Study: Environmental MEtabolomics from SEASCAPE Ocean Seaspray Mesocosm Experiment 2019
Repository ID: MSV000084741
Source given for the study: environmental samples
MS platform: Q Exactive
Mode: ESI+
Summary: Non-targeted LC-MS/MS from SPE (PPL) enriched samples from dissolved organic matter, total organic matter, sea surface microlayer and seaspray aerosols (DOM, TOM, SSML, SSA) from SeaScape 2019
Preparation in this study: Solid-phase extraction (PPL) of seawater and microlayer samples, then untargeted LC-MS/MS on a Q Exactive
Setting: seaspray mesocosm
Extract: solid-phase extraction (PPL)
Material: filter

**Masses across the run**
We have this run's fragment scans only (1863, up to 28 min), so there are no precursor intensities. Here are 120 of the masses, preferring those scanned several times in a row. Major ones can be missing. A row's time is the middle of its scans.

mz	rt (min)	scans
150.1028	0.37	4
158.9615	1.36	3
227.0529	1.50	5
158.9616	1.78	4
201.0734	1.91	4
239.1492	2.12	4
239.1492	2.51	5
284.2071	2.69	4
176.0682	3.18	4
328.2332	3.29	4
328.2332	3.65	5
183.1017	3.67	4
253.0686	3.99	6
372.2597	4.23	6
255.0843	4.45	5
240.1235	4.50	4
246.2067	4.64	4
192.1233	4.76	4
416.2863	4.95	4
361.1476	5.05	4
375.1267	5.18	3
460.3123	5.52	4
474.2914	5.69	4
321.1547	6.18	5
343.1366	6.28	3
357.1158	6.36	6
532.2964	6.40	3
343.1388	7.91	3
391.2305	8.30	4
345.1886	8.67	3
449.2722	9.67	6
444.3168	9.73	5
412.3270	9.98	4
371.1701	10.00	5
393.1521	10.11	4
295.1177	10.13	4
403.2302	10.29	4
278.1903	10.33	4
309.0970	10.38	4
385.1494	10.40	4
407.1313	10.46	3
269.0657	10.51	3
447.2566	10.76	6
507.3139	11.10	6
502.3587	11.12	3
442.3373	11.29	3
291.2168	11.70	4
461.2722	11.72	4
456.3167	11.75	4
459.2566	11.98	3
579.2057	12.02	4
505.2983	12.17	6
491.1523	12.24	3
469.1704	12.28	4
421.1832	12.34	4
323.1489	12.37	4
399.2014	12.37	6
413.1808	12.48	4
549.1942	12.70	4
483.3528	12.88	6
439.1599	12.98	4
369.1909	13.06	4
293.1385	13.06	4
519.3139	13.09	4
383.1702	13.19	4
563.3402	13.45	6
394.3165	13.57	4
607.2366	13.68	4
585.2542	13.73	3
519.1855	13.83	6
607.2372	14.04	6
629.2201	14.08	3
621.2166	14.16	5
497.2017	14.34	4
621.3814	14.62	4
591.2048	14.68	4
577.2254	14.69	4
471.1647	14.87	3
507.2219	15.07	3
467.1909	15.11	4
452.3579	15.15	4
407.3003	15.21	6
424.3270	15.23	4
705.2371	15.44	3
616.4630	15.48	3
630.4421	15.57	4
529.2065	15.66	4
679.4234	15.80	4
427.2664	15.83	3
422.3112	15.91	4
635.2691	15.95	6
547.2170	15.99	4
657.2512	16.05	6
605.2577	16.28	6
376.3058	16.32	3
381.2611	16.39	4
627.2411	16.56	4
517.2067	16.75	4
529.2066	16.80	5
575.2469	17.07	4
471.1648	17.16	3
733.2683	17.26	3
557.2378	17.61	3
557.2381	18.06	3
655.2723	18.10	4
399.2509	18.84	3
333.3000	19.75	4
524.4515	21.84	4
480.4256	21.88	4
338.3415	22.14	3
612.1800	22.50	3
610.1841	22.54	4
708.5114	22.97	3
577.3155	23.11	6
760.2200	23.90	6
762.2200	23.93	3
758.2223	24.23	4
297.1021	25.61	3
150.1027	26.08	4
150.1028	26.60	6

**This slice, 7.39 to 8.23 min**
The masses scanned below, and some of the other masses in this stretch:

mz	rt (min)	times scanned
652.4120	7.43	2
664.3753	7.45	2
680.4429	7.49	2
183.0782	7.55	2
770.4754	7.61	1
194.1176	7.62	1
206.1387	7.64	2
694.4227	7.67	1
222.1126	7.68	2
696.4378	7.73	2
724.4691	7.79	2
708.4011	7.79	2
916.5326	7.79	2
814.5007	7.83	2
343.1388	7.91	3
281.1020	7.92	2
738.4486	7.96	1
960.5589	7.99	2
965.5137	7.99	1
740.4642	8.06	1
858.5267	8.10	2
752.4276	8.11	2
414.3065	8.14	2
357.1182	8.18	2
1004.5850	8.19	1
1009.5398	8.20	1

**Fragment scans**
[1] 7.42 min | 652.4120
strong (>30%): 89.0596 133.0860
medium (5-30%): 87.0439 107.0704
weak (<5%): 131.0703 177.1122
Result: Level 3: C28H58O15 | [M+NH4]+ | HO-PEG14-OH or isomer | OCCOCCOCCOCCOCCOCCOCCOCCOCCOCCOCCOCCOCCOCCO.
Peaks: 177.1122 C8H17O4+; 133.0860 C6H13O3+; 131.0703 C6H11O3+; 89.0596 C4H9O2+; 87.0439 C4H7O2+

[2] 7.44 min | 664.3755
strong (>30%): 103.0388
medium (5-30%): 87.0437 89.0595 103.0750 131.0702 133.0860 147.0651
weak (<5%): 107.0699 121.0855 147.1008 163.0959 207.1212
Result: Ion C28H58NO16+, likely [M+NH4]+ of C28H54O16; structure open.
Peaks: 147.0651 C6H11O4+; 133.0860 C6H13O3+; 131.0702 C6H11O3+; 103.0750 C5H11O2+; 103.0388 C4H7O3+; 89.0595 C4H9O2+; 87.0437 C4H7O2+
Candidates for C28H54O16 [M+NH4]+, with the chance of each: COC(=O)CCOCCOCCOCCOCCOCCOCCOCCOCCOCCOCCOCCOCC(=O)O 0.23; CC(=O)OCCOCCOCCOCCOCCOCCOCCOCCOCCOCCOCCOCCOCC(=O)O 0.11; COC(=O)COCCOCCOCCOCCOCCOCCOCCOCCOCCOCCOCCOCC(=O)OC 0.09; COC(=O)CCOCCOCCOCCOCCOCCOCCOCCOCCOCCOCCOCCOC(=O)OC (in silico) 0.03; not listed 0.54

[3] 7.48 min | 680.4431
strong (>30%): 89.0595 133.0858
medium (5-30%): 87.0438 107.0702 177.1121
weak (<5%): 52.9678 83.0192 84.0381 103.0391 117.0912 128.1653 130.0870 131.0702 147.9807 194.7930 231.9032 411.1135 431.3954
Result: Ion C30H66NO15+, likely [M+NH4]+ of C30H62O15; structure open.
Peaks: 177.1121 C8H17O4+; 133.0858 C6H13O3+; 107.0702 C4H11O3+; 89.0595 C4H9O2+; 87.0438 C4H7O2+
Candidates for C30H62O15 [M+NH4]+, with the chance of each: CCOCCOCCOCCOCCOCCOCCOCCOCCOCCOCCOCCOCCOCCOCCO 0.43; OCCOCCOCCOCCOCCOCCOCCCCOCCOCCOCCOCCOCCOCCOCCO 0.17; not listed 0.40

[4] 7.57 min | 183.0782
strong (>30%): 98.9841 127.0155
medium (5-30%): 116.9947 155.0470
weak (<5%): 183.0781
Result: Triethyl phosphate, CCOP(=O)(OCC)OCC; C6H15O4P, [M+H]+. No standard was run.
Peaks: 183.0781 C6H16O4P+ (precursor); 155.0470 C4H12O4P+; 127.0155 C2H8O4P+; 98.9841 H4O4P+
Candidates for C6H15O4P [M+H]+, with the chance of each: Triethyl phosphate, CCOP(=O)(OCC)OCC 0.98; not listed 0.02

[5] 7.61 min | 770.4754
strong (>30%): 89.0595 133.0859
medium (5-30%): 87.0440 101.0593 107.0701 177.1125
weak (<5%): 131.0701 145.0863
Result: Ion C33H72NO18+, likely [M+NH4]+ of C33H68O18; structure open.
Peaks: 177.1125 C8H17O4+; 145.0863 C7H13O3+; 133.0859 C6H13O3+; 131.0701 C6H11O3+; 107.0701 C4H11O3+; 101.0593 C5H9O2+; 89.0595 C4H9O2+; 87.0440 C4H7O2+
Candidates for C33H68O18 [M+NH4]+, with the chance of each: OCCOCCOCCOCCOCCOCC(COCCOCCOCCOCCOCCO)OCCOCCOCCOCCOCCO 0.13; not listed 0.87

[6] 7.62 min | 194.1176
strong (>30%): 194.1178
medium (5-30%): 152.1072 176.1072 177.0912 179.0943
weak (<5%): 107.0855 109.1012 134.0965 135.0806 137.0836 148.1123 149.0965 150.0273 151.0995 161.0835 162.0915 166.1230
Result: Ion C11H16NO2+, likely [M+H]+ of C11H15NO2; structure open.
Peaks: 194.1178 C11H16NO2+ (precursor); 179.0943 C10H13NO2+•; 177.0912 C11H13O2+; 176.1072 C11H14NO+; 166.1230 C10H16NO+; 162.0915 C10H12NO+; 152.1072 C9H14NO+; 151.0995 C9H13NO+•; 149.0965 C10H13O+; 148.1123 C10H14N+; 109.1012 C8H13+; 107.0855 C8H11+

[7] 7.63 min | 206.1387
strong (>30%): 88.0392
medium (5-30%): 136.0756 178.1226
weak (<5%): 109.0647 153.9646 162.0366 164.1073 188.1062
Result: Ion C9H20NO4+, likely [M+H]+ of C9H19NO4; structure open.
Peaks: 136.0756 C8H10NO+; 88.0392 C3H6NO2+

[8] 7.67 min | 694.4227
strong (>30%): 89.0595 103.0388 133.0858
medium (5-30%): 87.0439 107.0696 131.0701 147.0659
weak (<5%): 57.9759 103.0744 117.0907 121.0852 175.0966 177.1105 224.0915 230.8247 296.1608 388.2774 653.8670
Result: Ion C30H64NO16+, likely [M+NH4]+ of C30H60O16; structure open. Class: Carboxylic acids and derivatives.
Peaks: 147.0659 C6H11O4+; 133.0858 C6H13O3+; 131.0701 C6H11O3+; 121.0852 C5H13O3+; 107.0696 C4H11O3+; 103.0744 C5H11O2+; 103.0388 C4H7O3+; 89.0595 C4H9O2+; 87.0439 C4H7O2+
Candidates for C30H60O16 [M+NH4]+, with the chance of each: CCOC(=O)COCCOCCOCCOCCOCCOCCOCCOCCOCCOCCOCCOCCOCCO (in silico) 0.11; COCCOCCOCCOCCOCCOCCOCCOCCOCCOCCOCCOCCOCCOCC(=O)OC 0.04; not listed 0.85

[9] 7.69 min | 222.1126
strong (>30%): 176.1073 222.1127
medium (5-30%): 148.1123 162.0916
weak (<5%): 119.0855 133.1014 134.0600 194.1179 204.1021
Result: Ion C12H16NO3+, likely [M+H]+ of C12H15NO3; structure open.
Peaks: 222.1127 C12H16NO3+ (precursor); 204.1021 C12H14NO2+; 194.1179 C11H16NO2+; 176.1073 C11H14NO+; 162.0916 C10H12NO+; 148.1123 C10H14N+; 133.1014 C10H13+

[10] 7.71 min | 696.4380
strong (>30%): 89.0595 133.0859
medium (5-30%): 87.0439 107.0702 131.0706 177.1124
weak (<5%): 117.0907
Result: [M+NH4]+ of C30H62O16, probably HO-PEG15-OH, OCCOCCOCCOCCOCCOCCOCCOCCOCCOCCOCCOCCOCCOCCOCCO. Class: Organooxygen compounds.
Peaks: 177.1124 C8H17O4+ (*CCOCCOCCOCCO); 133.0859 C6H13O3+ (*CCOCCOCCO); 131.0706 C6H11O3+; 107.0702 C4H11O3+ (*OCCOCCO); 89.0595 C4H9O2+ (*CCOCCO); 87.0439 C4H7O2+
Candidates for C30H62O16 [M+NH4]+, with the chance of each: HO-PEG15-OH, OCCOCCOCCOCCOCCOCCOCCOCCOCCOCCOCCOCCOCCOCCOCCO 0.89; not listed 0.11

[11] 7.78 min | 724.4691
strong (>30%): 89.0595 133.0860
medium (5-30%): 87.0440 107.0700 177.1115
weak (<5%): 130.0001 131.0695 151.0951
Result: Ion formula probably C32H70NO16+.
Peaks: 177.1115 C8H17O4+; 133.0860 C6H13O3+; 131.0695 C6H11O3+; 107.0700 C4H11O3+; 89.0595 C4H9O2+; 87.0440 C4H7O2+
Candidates for C32H66O16 [M+NH4]+, with the chance of each: OCCOCCOCCOCCOCCOCCOCCOCCCCOCCOCCOCCOCCOCCOCCOCCO (in silico) 0.11; CCOCCOCCOCCOCCOCCOCCOCCOCCOCCOCCOCCOCCOCCOCCOCCO 0.04; not listed 0.85

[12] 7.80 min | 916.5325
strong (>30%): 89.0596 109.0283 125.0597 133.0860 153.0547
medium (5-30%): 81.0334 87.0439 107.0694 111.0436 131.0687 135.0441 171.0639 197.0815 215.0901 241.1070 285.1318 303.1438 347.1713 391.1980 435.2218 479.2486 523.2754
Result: By mass alone: 153.0547 C8H9O3+, 133.0860 C6H13O3+, 125.0597 C7H9O2+, 111.0436 C6H7O2+, 109.0283 C6H5O2+, 89.0596 C4H9O2+, 87.0439 C4H7O2+, 81.0334 C5H5O+.

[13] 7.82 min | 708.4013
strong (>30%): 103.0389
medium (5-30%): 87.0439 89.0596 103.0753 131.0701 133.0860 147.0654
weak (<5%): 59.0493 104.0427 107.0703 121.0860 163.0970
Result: Ion C30H62NO17+, likely [M+NH4]+ of C30H58O17; structure open.
Peaks: 147.0654 C6H11O4+; 133.0860 C6H13O3+; 131.0701 C6H11O3+; 103.0753 C5H11O2+; 103.0389 C4H7O3+; 89.0596 C4H9O2+; 87.0439 C4H7O2+
Candidates for C30H58O17 [M+NH4]+, with the chance of each: COC(=O)CCOCCOCCOCCOCCOCCOCCOCCOCCOCCOCCOCCOCCOCC(=O)O 0.30; COC(=O)COCCOCCOCCOCCOCCOCCOCCOCCOCCOCCOCCOCCOCC(=O)OC 0.09; CC(=O)OCCOCCOCCOCCOCCOCCOCCOCCOCCOCCOCCOCCOCCOCC(=O)O (in silico) 0.06; not listed 0.55

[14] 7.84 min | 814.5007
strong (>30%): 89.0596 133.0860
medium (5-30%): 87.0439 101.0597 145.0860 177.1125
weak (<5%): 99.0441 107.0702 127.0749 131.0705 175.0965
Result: Ion C35H76NO19+, likely [M+NH4]+ of C35H72O19; structure open.
Peaks: 177.1125 C8H17O4+; 145.0860 C7H13O3+; 133.0860 C6H13O3+; 131.0705 C6H11O3+; 101.0597 C5H9O2+; 89.0596 C4H9O2+; 87.0439 C4H7O2+
Candidates for C35H72O19 [M+NH4]+, with the chance of each: OCCOCCOCCOCCOCCOCCOCCOCCOCCOCCOCCOCCOCCOCCOCCOCCOCC(O)CO (in silico) 0.08; OCCOCCOCCOCCOCC(COCCOCCOCCO)(COCCOCCOCCOCCO)COCCOCCOCCOCCO 0.05; not listed 0.87

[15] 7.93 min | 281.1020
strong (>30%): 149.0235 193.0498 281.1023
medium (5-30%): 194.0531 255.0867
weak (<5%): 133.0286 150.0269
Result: Ion formula probably C14H17O6+.
Peaks: 281.1023 C14H17O6+ (precursor); 255.0867 C12H15O6+; 193.0498 C10H9O4+; 149.0235 C8H5O3+; 133.0286 C8H5O2+

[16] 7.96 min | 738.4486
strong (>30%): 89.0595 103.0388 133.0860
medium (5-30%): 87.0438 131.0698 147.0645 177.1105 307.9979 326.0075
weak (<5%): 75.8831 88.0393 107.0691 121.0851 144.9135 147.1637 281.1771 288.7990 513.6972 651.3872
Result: Ion C32H68NO17+, likely [M+NH4]+ of C32H64O17; structure open.
Peaks: 147.0645 C6H11O4+; 133.0860 C6H13O3+; 131.0698 C6H11O3+; 103.0388 C4H7O3+; 89.0595 C4H9O2+; 87.0438 C4H7O2+
Candidates for C32H64O17 [M+NH4]+, with the chance of each: CC(C)(C)OC(=O)COCCOCCOCCOCCOCCOCCOCCOCCOCCOCCOCCOCCOCCOO (in silico) 0.07; CC(=O)OCCOCCOCCOCCOCCOCCOCCOCCOCCOCCOCCOCCOCCOCCOCCO 0.04; not listed 0.89

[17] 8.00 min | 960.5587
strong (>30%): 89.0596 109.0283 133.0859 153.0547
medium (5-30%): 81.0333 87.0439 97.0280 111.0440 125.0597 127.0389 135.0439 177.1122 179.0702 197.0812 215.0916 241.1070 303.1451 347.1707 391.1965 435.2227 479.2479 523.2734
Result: By mass alone: 153.0547 C8H9O3+, 133.0859 C6H13O3+, 127.0389 C6H7O3+, 125.0597 C7H9O2+, 111.0440 C6H7O2+, 109.0283 C6H5O2+, 97.0280 C5H5O2+, 89.0596 C4H9O2+, 87.0439 C4H7O2+, 81.0333 C5H5O+.

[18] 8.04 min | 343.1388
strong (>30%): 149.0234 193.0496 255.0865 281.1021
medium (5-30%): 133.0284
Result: Ion C16H23O8+, likely [M+H]+ of C16H22O8; structure open. Class: Benzene and substituted derivatives.
Peaks: 281.1021 C14H17O6+; 255.0865 C12H15O6+; 193.0496 C10H9O4+; 149.0234 C8H5O3+; 133.0284 C8H5O2+
Candidates for C16H22O8 [M+H]+, with the chance of each: bis[2-(2-hydroxyethoxy)ethyl] benzene-1,3-dicarboxylate, O=C(OCCOCCO)c1cccc(C(=O)OCCOCCO)c1 0.11; bis[2-(2-hydroxyethoxy)ethyl] benzene-1,4-dicarboxylate, O=C(OCCOCCO)c1ccc(C(=O)OCCOCCO)cc1 0.10; not listed 0.79

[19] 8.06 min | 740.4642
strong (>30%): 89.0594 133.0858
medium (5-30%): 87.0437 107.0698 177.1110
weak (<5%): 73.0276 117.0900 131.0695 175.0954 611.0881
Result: [M+NH4]+ of C32H66O17, probably HO-PEG16-OH, OCCOCCOCCOCCOCCOCCOCCOCCOCCOCCOCCOCCOCCOCCOCCOCCO. Class: Organooxygen compounds.
Peaks: 133.0858 C6H13O3+ (*CCOCCOCCO); 107.0698 C4H11O3+ (*OCCOCCO); 89.0594 C4H9O2+ (*CCOCCO); 87.0437 C4H7O2+
Candidates for C32H66O17 [M+NH4]+, with the chance of each: HO-PEG16-OH, OCCOCCOCCOCCOCCOCCOCCOCCOCCOCCOCCOCCOCCOCCOCCOCCO 0.84; not listed 0.16

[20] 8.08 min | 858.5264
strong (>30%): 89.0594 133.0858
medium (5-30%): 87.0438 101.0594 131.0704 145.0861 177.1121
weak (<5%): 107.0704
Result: Ion formula probably C37H80NO20+.
Peaks: 177.1121 C8H17O4+; 145.0861 C7H13O3+; 133.0858 C6H13O3+; 131.0704 C6H11O3+; 101.0594 C5H9O2+; 89.0594 C4H9O2+; 87.0438 C4H7O2+

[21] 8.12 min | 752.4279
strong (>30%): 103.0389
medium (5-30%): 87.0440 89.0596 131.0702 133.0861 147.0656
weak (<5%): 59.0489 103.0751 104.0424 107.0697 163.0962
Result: Ion formula probably C32H66NO18+. Class: Carboxylic acids and derivatives.
Peaks: 147.0656 C6H11O4+; 133.0861 C6H13O3+; 131.0702 C6H11O3+; 103.0751 C5H11O2+; 103.0389 C4H7O3+; 89.0596 C4H9O2+; 87.0440 C4H7O2+
Candidates for C32H62O18 [M+NH4]+, with the chance of each: COC(=O)CCOCCOCCOCCOCCOCCOCCOCCOCCOCCOCCOCCOCCOCCOCC(=O)O (in silico) 0.07; COC(=O)COCCOCCOCCOCCOCCOCCOCCOCCOCCOCCOCCOCCOCCOCC(=O)OC 0.05; CC(=O)OCCOCCOCCOCCOCCOCCOCCOCCOCCOCCOCCOCCOCCOCCOCC(=O)O (in silico) 0.04; not listed 0.84

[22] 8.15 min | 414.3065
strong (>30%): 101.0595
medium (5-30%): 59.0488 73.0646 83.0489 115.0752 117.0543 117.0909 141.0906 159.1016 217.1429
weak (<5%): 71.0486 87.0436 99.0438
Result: Ion formula probably C19H44NO8+.
Peaks: 217.1429 C11H21O4+; 159.1016 C8H15O3+; 141.0906 C8H13O2+; 117.0909 C6H13O2+; 117.0543 C5H9O3+; 115.0752 C6H11O2+; 101.0595 C5H9O2+; 83.0489 C5H7O+; 73.0646 C4H9O+; 59.0488 C3H7O+

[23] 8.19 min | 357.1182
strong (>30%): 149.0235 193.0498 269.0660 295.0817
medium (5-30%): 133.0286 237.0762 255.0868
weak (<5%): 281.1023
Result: Ion C16H21O9+, likely [M+H]+ of C16H20O9; structure open.
Peaks: 295.0817 C14H15O7+; 281.1023 C14H17O6+; 269.0660 C12H13O7+; 255.0868 C12H15O6+; 237.0762 C12H13O5+; 193.0498 C10H9O4+; 149.0235 C8H5O3+; 133.0286 C8H5O2+

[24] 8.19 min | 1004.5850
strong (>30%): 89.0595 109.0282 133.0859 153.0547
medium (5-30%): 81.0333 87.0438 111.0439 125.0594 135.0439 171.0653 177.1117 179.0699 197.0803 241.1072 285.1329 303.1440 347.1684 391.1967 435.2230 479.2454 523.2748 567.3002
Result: By mass alone: 171.0653 C8H11O4+, 153.0547 C8H9O3+, 133.0859 C6H13O3+, 125.0594 C7H9O2+, 111.0439 C6H7O2+, 109.0282 C6H5O2+, 89.0595 C4H9O2+, 87.0438 C4H7O2+, 81.0333 C5H5O+.

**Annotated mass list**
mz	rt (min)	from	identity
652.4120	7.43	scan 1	tentatively HO-PEG14-OH or an isomer, C28H58O15 [M+NH4]+, usually a lab contaminant
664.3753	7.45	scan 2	probably C28H54O16 [M+NH4]+, in a PEG-type series, so probably a contaminant
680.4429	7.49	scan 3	probably C30H62O15 [M+NH4]+
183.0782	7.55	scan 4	Triethyl phosphate, C6H15O4P [M+H]+, usually a lab contaminant
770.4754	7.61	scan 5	probably C33H68O18 [M+NH4]+
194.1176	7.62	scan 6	probably C11H15NO2 [M+H]+
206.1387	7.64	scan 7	probably C9H19NO4 [M+H]+
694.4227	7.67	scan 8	probably C30H60O16 [M+NH4]+, in a PEG-type series, so probably a contaminant
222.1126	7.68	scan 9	probably C12H15NO3 [M+H]+
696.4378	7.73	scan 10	likely HO-PEG15-OH, C30H62O16 [M+NH4]+, usually a lab contaminant
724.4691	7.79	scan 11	tentatively C32H70NO16+
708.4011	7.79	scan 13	probably C30H58O17 [M+NH4]+, in a PEG-type series, so probably a contaminant
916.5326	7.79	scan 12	unknown
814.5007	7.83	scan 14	probably C35H72O19 [M+NH4]+
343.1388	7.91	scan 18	probably C16H22O8 [M+H]+
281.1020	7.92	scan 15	tentatively C14H17O6+
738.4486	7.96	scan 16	probably C32H64O17 [M+NH4]+, in a PEG-type series, so probably a contaminant
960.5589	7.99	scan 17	unknown
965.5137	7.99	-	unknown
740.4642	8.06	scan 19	likely HO-PEG16-OH, C32H66O17 [M+NH4]+, usually a lab contaminant
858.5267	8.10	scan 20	tentatively C37H80NO20+
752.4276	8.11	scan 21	tentatively C32H66NO18+, in a PEG-type series, so probably a contaminant
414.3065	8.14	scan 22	tentatively C19H44NO8+
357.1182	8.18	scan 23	probably C16H20O9 [M+H]+
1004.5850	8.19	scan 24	unknown
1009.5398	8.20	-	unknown